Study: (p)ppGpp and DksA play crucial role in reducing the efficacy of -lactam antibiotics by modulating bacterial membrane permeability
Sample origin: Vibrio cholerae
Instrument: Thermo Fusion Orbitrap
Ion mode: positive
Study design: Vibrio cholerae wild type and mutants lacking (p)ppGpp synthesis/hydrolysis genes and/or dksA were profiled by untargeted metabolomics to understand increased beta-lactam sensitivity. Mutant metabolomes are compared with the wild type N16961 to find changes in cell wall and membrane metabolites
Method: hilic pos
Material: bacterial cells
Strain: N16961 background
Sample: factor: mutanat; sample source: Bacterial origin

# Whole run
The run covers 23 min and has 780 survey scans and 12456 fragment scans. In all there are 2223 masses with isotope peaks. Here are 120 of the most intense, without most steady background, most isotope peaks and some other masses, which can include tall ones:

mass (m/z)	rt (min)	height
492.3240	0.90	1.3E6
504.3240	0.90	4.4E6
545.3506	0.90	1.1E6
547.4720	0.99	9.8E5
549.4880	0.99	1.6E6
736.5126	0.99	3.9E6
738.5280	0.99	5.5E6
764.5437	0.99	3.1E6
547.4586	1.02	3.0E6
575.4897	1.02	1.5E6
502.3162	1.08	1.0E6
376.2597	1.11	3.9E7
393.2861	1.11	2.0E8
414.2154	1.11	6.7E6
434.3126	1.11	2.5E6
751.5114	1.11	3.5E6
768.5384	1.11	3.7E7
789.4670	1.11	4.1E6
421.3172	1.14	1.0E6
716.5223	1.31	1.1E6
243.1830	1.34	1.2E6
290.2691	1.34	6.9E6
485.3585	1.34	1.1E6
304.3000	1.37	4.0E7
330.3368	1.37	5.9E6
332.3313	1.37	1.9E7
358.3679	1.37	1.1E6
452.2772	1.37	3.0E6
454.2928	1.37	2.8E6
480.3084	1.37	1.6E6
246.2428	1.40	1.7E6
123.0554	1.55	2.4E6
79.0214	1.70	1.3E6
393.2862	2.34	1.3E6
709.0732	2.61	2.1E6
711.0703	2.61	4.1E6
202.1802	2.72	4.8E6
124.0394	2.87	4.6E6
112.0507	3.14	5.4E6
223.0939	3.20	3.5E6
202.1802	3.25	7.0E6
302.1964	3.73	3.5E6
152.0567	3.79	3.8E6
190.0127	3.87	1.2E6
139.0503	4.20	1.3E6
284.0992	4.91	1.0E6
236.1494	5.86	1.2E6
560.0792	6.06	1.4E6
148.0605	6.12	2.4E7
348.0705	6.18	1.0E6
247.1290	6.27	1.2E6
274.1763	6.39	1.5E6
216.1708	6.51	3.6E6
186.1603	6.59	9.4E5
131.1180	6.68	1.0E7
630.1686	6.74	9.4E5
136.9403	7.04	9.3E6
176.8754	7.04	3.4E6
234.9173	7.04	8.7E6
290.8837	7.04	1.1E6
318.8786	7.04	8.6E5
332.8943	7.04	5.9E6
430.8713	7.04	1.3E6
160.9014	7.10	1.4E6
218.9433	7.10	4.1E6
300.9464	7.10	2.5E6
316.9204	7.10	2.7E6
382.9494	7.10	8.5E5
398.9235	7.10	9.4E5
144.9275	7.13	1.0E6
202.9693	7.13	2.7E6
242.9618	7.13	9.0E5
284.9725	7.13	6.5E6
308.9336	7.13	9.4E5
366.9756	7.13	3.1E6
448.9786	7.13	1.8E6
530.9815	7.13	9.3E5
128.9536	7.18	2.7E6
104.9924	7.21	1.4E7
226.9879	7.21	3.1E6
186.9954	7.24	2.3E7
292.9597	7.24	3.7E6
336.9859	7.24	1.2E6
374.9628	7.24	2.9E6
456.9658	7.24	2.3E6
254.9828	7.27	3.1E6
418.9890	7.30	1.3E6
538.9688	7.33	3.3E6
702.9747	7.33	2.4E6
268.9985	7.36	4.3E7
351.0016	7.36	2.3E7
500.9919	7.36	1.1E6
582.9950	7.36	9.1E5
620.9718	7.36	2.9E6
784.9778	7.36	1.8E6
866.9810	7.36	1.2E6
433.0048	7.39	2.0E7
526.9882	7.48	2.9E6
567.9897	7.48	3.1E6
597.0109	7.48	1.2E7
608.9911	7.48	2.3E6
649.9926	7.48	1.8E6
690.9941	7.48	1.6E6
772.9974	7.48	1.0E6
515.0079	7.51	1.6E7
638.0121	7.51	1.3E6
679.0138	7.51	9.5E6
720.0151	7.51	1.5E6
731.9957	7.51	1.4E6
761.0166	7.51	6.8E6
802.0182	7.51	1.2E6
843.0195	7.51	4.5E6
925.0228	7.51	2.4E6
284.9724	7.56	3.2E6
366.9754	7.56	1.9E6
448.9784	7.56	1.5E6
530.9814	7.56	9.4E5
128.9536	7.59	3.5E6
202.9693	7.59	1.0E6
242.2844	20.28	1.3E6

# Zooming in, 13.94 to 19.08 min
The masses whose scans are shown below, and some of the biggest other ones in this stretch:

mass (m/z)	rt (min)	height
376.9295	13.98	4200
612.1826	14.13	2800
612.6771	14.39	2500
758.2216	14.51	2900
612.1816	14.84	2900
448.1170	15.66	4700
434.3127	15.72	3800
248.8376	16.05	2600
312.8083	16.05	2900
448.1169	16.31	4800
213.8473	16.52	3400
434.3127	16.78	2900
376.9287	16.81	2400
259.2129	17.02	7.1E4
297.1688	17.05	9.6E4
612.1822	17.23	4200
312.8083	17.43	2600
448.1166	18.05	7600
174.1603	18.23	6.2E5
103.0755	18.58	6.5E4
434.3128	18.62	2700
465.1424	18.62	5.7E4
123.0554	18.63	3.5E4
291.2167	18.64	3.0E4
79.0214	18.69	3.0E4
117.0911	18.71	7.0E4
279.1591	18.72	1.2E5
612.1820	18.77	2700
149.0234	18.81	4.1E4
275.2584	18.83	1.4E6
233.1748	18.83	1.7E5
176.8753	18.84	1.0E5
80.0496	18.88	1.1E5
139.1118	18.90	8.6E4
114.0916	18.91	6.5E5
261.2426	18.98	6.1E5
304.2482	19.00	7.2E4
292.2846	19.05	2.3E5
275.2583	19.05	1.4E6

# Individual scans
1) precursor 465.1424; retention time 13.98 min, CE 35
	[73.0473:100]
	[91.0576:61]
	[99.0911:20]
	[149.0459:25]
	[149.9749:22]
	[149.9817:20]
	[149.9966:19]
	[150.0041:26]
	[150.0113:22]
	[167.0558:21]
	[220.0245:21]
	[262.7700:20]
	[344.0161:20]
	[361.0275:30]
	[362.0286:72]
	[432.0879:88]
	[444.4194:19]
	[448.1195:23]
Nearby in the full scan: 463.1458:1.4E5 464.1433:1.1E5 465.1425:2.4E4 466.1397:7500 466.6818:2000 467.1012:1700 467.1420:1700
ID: Reads as metal adduct ion. This scan alone may not settle the call. Confidence 0.80.

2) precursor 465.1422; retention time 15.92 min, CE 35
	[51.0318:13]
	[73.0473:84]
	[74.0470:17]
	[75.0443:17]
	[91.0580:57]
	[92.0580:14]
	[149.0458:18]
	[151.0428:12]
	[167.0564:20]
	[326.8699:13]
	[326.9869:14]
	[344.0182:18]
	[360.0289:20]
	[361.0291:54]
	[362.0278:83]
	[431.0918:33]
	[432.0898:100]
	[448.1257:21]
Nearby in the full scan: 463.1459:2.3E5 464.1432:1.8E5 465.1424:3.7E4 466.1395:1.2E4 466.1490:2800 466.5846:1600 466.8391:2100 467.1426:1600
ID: Reads as metal adduct ion. Confidence 0.81.

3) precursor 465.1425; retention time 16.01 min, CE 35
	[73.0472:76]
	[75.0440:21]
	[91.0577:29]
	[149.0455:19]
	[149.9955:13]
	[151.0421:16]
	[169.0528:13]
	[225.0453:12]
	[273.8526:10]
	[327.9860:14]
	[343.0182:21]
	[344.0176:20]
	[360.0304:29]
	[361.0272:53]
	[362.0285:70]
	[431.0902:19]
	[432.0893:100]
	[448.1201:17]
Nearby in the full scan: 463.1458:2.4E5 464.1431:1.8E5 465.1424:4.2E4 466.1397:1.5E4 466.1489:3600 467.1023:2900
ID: Reads as metal adduct ion. Confidence 0.81.

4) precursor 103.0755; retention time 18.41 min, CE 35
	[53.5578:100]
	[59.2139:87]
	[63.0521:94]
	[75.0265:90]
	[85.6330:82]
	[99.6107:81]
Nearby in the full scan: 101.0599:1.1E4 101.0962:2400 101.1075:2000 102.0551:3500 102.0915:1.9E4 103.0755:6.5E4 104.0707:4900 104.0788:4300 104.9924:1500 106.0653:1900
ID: The ion is C5H11O2+. This scan alone may not settle the call. Some main peaks are unassigned, so the spectrum may be mixed.

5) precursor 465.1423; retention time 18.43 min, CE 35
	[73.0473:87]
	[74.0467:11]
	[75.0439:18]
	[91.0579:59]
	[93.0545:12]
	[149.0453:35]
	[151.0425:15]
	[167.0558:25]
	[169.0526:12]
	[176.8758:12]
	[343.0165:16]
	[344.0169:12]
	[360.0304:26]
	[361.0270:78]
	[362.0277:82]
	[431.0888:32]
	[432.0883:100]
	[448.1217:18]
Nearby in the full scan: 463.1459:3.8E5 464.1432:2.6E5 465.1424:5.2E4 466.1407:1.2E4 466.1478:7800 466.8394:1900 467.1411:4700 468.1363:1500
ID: Reads as metal adduct ion. Confidence 0.81.

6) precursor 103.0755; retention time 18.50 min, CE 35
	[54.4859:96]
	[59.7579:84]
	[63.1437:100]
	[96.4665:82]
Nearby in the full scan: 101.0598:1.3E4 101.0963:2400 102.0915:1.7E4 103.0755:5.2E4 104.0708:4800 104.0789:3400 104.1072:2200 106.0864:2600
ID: The ion is C5H11O2+. This scan alone may not settle the call. Some main peaks are unassigned, so the spectrum may be mixed.

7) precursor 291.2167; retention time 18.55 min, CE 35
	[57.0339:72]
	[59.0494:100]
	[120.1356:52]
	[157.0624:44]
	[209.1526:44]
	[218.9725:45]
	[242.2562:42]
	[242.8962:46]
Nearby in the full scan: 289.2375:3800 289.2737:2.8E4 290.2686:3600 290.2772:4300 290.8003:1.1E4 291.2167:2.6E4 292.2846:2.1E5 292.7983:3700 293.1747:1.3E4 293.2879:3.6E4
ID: Ion formula probably C15H31O5+. Some main peaks are unassigned, so the spectrum may be mixed.

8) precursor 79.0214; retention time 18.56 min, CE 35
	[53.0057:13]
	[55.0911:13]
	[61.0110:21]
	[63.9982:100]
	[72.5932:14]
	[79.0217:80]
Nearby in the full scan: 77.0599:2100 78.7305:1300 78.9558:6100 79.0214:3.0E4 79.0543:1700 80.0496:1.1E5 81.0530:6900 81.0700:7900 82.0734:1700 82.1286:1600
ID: Ion C2H7OS+, likely [M+H]+ of C2H6OS; structure open. Confidence 0.75.
Chance of each structure for C2H6OS [M+H]+:
- Dimethyl sulfoxide, C[S+](C)[O-]: 0.21
- 2-Mercaptoethanol, OCCS: 0.04
- something else: 0.75
Assigned peaks:
- m/z 61.0110 C2H5S+
- m/z 79.0217 C2H7OS+ (precursor)

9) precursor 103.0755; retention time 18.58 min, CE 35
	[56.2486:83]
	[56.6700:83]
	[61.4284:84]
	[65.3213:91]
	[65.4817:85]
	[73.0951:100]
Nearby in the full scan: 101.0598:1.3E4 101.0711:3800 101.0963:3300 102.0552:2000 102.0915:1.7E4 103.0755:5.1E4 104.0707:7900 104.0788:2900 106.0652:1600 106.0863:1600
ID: The ion is C5H11O2+. This scan alone may not settle the call. Some main peaks are unassigned, so the spectrum may be mixed.

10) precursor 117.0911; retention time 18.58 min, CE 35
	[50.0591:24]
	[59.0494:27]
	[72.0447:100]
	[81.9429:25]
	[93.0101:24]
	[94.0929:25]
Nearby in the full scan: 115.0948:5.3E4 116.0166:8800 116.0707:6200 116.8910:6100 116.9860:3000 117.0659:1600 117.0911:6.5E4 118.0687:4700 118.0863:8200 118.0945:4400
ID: Ion C6H13O2+, likely [M+H]+ of C6H12O2; structure open. Some main peaks are unassigned, so the spectrum may be mixed.

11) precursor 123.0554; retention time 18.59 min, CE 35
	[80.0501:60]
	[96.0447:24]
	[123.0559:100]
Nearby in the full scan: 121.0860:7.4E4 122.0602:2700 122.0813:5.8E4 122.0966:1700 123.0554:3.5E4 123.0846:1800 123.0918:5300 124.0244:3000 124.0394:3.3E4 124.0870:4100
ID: Tentatively Nicotinamide, NC(=O)c1cccnc1 or a related isomer (C6H6N2O, [M+H]+). Confidence 0.57.
Chance of each structure for C6H6N2O [M+H]+:
- Nicotinamide, NC(=O)c1cccnc1: 0.44
- Isonicotinamide, NC(=O)c1ccncc1: 0.08
- something else: 0.48
Assigned peaks:
- m/z 80.0501 C5H6N+
- m/z 96.0447 C5H6NO+
- m/z 123.0559 C6H7N2O+ (precursor)

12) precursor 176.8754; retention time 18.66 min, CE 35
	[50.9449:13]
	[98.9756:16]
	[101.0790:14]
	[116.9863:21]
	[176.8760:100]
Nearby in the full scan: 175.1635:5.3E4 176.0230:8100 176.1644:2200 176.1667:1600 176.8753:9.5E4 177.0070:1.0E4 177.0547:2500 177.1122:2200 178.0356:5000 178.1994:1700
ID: Reads as inorganic or metal-containing ion. Confidence 0.65.

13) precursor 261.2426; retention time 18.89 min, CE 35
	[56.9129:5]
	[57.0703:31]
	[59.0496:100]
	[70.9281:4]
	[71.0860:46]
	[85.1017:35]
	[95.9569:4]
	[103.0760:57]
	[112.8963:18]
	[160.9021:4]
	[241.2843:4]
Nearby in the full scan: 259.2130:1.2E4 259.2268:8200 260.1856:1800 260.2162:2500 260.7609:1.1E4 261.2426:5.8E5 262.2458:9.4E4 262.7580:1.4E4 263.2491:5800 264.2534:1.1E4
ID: Ion C15H33O3+, likely [M+H]+ of C15H32O3; structure open. Confidence 0.97. Class: Organooxygen compounds.
Chance of each structure for C15H32O3 [M+H]+:
- 1-[2-(2-methoxyethoxy)ethoxy]decane, CCCCCCCCCCOCCOCCOC: 0.45
- something else: 0.55
Assigned peaks:
- m/z 57.0703 C4H9+
- m/z 59.0496 C3H7O+
- m/z 71.0860 C5H11+
- m/z 85.1017 C6H13+
- m/z 103.0760 C5H11O2+

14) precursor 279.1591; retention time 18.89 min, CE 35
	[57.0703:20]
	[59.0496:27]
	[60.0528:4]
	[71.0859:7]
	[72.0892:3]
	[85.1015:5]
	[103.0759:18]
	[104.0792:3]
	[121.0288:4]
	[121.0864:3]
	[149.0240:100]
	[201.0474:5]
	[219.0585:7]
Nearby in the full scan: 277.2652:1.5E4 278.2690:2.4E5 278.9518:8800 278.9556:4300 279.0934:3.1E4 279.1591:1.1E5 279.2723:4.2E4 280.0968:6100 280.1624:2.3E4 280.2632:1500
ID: Ion C16H23O4+, likely [M+H]+ of C16H22O4; structure open. Confidence 0.99.
Assigned peaks:
- m/z 57.0703 C4H9+
- m/z 59.0496 C3H7O+
- m/z 71.0859 C5H11+
- m/z 85.1015 C6H13+
- m/z 103.0759 C5H11O2+
- m/z 149.0240 C8H5O3+

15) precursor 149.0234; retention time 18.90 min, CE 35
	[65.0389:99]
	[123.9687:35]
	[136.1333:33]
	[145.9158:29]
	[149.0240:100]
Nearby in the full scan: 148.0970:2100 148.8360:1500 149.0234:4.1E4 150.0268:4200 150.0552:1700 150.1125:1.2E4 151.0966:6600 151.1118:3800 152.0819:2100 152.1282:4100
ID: The ion is C8H5O3+. Possibly formed in the source. Confidence 0.96.
Assigned peaks:
- m/z 65.0389 C5H5+
- m/z 149.0240 C8H5O3+ (precursor)

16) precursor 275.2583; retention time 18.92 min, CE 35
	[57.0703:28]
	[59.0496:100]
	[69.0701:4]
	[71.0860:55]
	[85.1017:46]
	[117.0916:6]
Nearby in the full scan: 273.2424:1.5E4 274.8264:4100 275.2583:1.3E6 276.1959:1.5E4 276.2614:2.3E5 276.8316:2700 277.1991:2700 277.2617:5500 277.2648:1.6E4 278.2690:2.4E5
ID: Ion C16H35O3+, likely [M+H]+ of C16H34O3; structure open. Confidence 0.99.
Chance of each structure for C16H34O3 [M+H]+:
- 1-(1-decoxypropan-2-yloxy)propan-2-ol, CCCCCCCCCCOCC(C)OCC(C)O: 0.11
- CC(C)CCCC(C)CCOCC(C)OCC(C)O (in silico): 0.08
- something else: 0.81
Assigned peaks:
- m/z 57.0703 C4H9+
- m/z 59.0496 C3H7O+
- m/z 69.0701 C5H9+
- m/z 71.0860 C5H11+
- m/z 85.1017 C6H13+
- m/z 117.0916 C6H13O2+

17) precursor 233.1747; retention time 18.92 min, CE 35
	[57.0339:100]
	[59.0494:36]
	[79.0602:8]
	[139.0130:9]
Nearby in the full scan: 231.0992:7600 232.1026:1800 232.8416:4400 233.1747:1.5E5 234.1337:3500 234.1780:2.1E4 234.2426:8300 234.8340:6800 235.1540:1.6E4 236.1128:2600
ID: The ion is C12H25O4+. Confidence 0.93.
Chance of each structure:
- Tetrapropylene glycol, CC(O)COC(C)COC(C)COC(C)CO as [M+H-H2O]+: 0.05
- 3-[3-(3-prop-2-enoxypropoxy)propoxy]propan-1-ol, C=CCOCCCOCCCOCCCO as [M+H]+: 0.04
- CC=COC(C)COCC(C)OCC(C)O as [M+H]+ (in silico): 0.04
- something else: 0.87
Assigned peaks:
- m/z 57.0339 C3H5O+
- m/z 59.0494 C3H7O+

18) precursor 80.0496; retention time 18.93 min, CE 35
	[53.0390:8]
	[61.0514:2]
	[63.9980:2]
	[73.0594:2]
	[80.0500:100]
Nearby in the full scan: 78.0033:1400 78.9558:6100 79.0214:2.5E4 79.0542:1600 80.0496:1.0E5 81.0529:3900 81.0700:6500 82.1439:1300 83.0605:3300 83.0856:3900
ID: The ion is C5H6N+. Possibly formed in the source. Confidence 0.95.
Assigned peaks:
- m/z 53.0390 C4H5+
- m/z 80.0500 C5H6N+ (precursor)

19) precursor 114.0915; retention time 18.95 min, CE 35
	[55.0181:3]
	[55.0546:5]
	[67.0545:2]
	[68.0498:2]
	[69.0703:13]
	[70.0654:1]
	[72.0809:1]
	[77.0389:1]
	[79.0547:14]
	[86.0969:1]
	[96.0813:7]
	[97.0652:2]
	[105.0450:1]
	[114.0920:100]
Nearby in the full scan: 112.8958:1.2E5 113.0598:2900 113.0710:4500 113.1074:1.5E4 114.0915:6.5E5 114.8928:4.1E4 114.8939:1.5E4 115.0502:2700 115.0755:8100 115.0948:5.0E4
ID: The ion is C6H12NO+. Confidence 1.00.
Assigned peaks:
- m/z 55.0181 C3H3O+
- m/z 55.0546 C4H7+
- m/z 67.0545 C5H7+
- m/z 68.0498 C4H6N+
- m/z 69.0703 C5H9+
- m/z 70.0654 C4H8N+
- m/z 72.0809 C4H10N+
- m/z 79.0547 C6H7+
- m/z 86.0969 C5H12N+
- m/z 96.0813 C6H10N+
- m/z 97.0652 C6H9O+
- m/z 114.0920 C6H12NO+ (precursor)

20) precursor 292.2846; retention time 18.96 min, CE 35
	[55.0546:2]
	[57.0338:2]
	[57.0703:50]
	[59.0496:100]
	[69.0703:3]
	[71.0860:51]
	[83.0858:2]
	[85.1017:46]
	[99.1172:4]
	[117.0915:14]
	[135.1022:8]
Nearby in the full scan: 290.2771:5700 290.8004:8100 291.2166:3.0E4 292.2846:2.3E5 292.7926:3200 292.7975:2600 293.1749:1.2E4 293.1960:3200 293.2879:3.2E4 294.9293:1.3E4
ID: Ion C16H38NO3+, likely [M+NH4]+ of C16H34O3; structure open. Confidence 0.95.
Assigned peaks:
- m/z 57.0703 C4H9+
- m/z 59.0496 C3H7O+
- m/z 71.0860 C5H11+
- m/z 85.1017 C6H13+
- m/z 117.0915 C6H13O2+
- m/z 135.1022 C6H15O3+

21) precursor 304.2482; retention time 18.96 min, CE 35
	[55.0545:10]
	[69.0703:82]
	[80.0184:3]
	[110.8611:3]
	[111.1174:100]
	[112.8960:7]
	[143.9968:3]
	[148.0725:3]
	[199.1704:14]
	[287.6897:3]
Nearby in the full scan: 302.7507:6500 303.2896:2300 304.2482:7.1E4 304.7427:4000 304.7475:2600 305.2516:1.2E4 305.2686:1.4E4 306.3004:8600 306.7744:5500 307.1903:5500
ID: [M+NH4]+ of C16H30O4: 2,2,4-Trimethyl-1,3-pentadienol diisobutyrate, CC(C)C(=O)OCC(C)(C)C(OC(=O)C(C)C)C(C)C. Confidence 0.91.
Chance of each structure for C16H30O4 [M+NH4]+:
- 2,2,4-Trimethyl-1,3-pentadienol diisobutyrate, CC(C)C(=O)OCC(C)(C)C(OC(=O)C(C)C)C(C)C: 0.91
- something else: 0.09
Assigned peaks:
- m/z 55.0545 C4H7+
- m/z 69.0703 C5H9+
- m/z 111.1174 C8H15+
- m/z 199.1704 C12H23O2+

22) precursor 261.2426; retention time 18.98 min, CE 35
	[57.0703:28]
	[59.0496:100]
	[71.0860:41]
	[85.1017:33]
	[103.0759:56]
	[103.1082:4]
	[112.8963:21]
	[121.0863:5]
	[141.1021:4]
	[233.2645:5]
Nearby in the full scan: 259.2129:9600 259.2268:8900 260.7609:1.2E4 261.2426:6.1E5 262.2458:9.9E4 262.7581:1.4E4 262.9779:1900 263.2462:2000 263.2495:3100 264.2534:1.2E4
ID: Ion C15H33O3+, likely [M+H]+ of C15H32O3; structure open. Confidence 0.97. Class: Organooxygen compounds.
Chance of each structure for C15H32O3 [M+H]+:
- 1-[2-(2-methoxyethoxy)ethoxy]decane, CCCCCCCCCCOCCOCCOC: 0.45
- something else: 0.55
Assigned peaks:
- m/z 57.0703 C4H9+
- m/z 59.0496 C3H7O+
- m/z 71.0860 C5H11+
- m/z 85.1017 C6H13+
- m/z 103.0759 C5H11O2+
- m/z 121.0863 C5H13O3+

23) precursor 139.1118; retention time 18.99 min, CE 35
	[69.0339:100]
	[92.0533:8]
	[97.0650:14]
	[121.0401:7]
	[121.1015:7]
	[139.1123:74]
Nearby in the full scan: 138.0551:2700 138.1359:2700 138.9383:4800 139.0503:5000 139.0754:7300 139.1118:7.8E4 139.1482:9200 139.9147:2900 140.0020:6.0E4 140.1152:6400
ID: The ion is C9H15O+. Confidence 0.99.
Assigned peaks:
- m/z 69.0339 C4H5O+
- m/z 97.0650 C6H9O+
- m/z 121.1015 C9H13+
- m/z 139.1123 C9H15O+ (precursor)

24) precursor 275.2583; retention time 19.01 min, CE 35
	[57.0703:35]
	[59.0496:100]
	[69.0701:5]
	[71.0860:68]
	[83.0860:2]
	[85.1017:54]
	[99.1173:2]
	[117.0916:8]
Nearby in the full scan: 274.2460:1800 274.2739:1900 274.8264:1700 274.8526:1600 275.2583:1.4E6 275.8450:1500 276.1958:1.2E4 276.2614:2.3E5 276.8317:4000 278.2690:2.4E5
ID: Ion C16H35O3+, likely [M+H]+ of C16H34O3; structure open. Confidence 0.99.
Chance of each structure for C16H34O3 [M+H]+:
- 1-(1-decoxypropan-2-yloxy)propan-2-ol, CCCCCCCCCCOCC(C)OCC(C)O: 0.11
- CC(C)CCCC(C)CCOCC(C)OCC(C)O (in silico): 0.08
- something else: 0.81
Assigned peaks:
- m/z 57.0703 C4H9+
- m/z 59.0496 C3H7O+
- m/z 69.0701 C5H9+
- m/z 71.0860 C5H11+
- m/z 85.1017 C6H13+
- m/z 117.0916 C6H13O2+

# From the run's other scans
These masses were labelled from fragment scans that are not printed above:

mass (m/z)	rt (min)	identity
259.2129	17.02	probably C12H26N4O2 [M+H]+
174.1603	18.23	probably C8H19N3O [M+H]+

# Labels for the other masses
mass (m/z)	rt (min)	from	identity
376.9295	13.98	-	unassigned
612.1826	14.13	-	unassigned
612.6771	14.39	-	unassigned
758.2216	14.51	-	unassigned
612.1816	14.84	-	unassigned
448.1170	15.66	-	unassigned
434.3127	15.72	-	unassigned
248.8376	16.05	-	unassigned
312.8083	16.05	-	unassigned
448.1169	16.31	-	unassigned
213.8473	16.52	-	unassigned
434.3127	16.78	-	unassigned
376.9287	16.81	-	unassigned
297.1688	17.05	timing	probably [M+K]+ of the molecule that gives 259.2129 (C12H26N4O2)
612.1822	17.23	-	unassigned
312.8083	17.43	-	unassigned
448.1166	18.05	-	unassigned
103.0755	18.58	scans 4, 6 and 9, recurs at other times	probably C5H11O2+ (the spectrum may be mixed) (perhaps background, or a peak's tail)
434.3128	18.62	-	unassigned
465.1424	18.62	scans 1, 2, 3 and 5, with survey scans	probably an isotope peak of 462.1469
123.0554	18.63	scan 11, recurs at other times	tentatively Nicotinamide or an isomer, C6H6N2O [M+H]+ (perhaps background, or a peak's tail)
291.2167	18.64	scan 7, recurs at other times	tentatively C15H31O5+ (the spectrum may be mixed) (perhaps background, or a peak's tail)
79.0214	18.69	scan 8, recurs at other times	probably C2H6OS [M+H]+ (perhaps background, or a peak's tail)
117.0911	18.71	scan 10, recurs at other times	probably C6H12O2 [M+H]+ (the spectrum may be mixed) (perhaps background, or a peak's tail)
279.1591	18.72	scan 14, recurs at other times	probably C16H22O4 [M+H]+ (perhaps background, or a peak's tail)
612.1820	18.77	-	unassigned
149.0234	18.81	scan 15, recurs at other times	C8H5O3+ (perhaps background, or a peak's tail)
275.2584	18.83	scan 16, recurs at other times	probably C16H34O3 [M+H]+ (perhaps background, or a peak's tail)
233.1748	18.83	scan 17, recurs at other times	C12H25O4+ (perhaps background, or a peak's tail)
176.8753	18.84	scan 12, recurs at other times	probably an inorganic or metal-containing ion (perhaps background, or a peak's tail)
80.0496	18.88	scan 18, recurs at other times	C5H6N+ (perhaps background, or a peak's tail)
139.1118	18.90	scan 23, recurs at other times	C9H15O+ (perhaps background, or a peak's tail)
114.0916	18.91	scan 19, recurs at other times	C6H12NO+ (perhaps background, or a peak's tail)
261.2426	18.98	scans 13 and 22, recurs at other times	probably C15H32O3 [M+H]+ (perhaps background, or a peak's tail)
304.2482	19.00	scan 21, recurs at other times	2,2,4-Trimethyl-1,3-pentadienol diisobutyrate, C16H30O4 [M+NH4]+, usually a lab contaminant (perhaps background, or a peak's tail)
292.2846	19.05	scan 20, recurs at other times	probably C16H34O3 [M+NH4]+ (perhaps background, or a peak's tail)
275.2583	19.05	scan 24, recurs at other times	probably C16H34O3 [M+H]+ (perhaps background, or a peak's tail)

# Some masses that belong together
- At 17.02 min, 2 masses probably come from one molecule, C12H26N4O2: 259.2129 [M+H]+ and 297.1688 [M+K]+.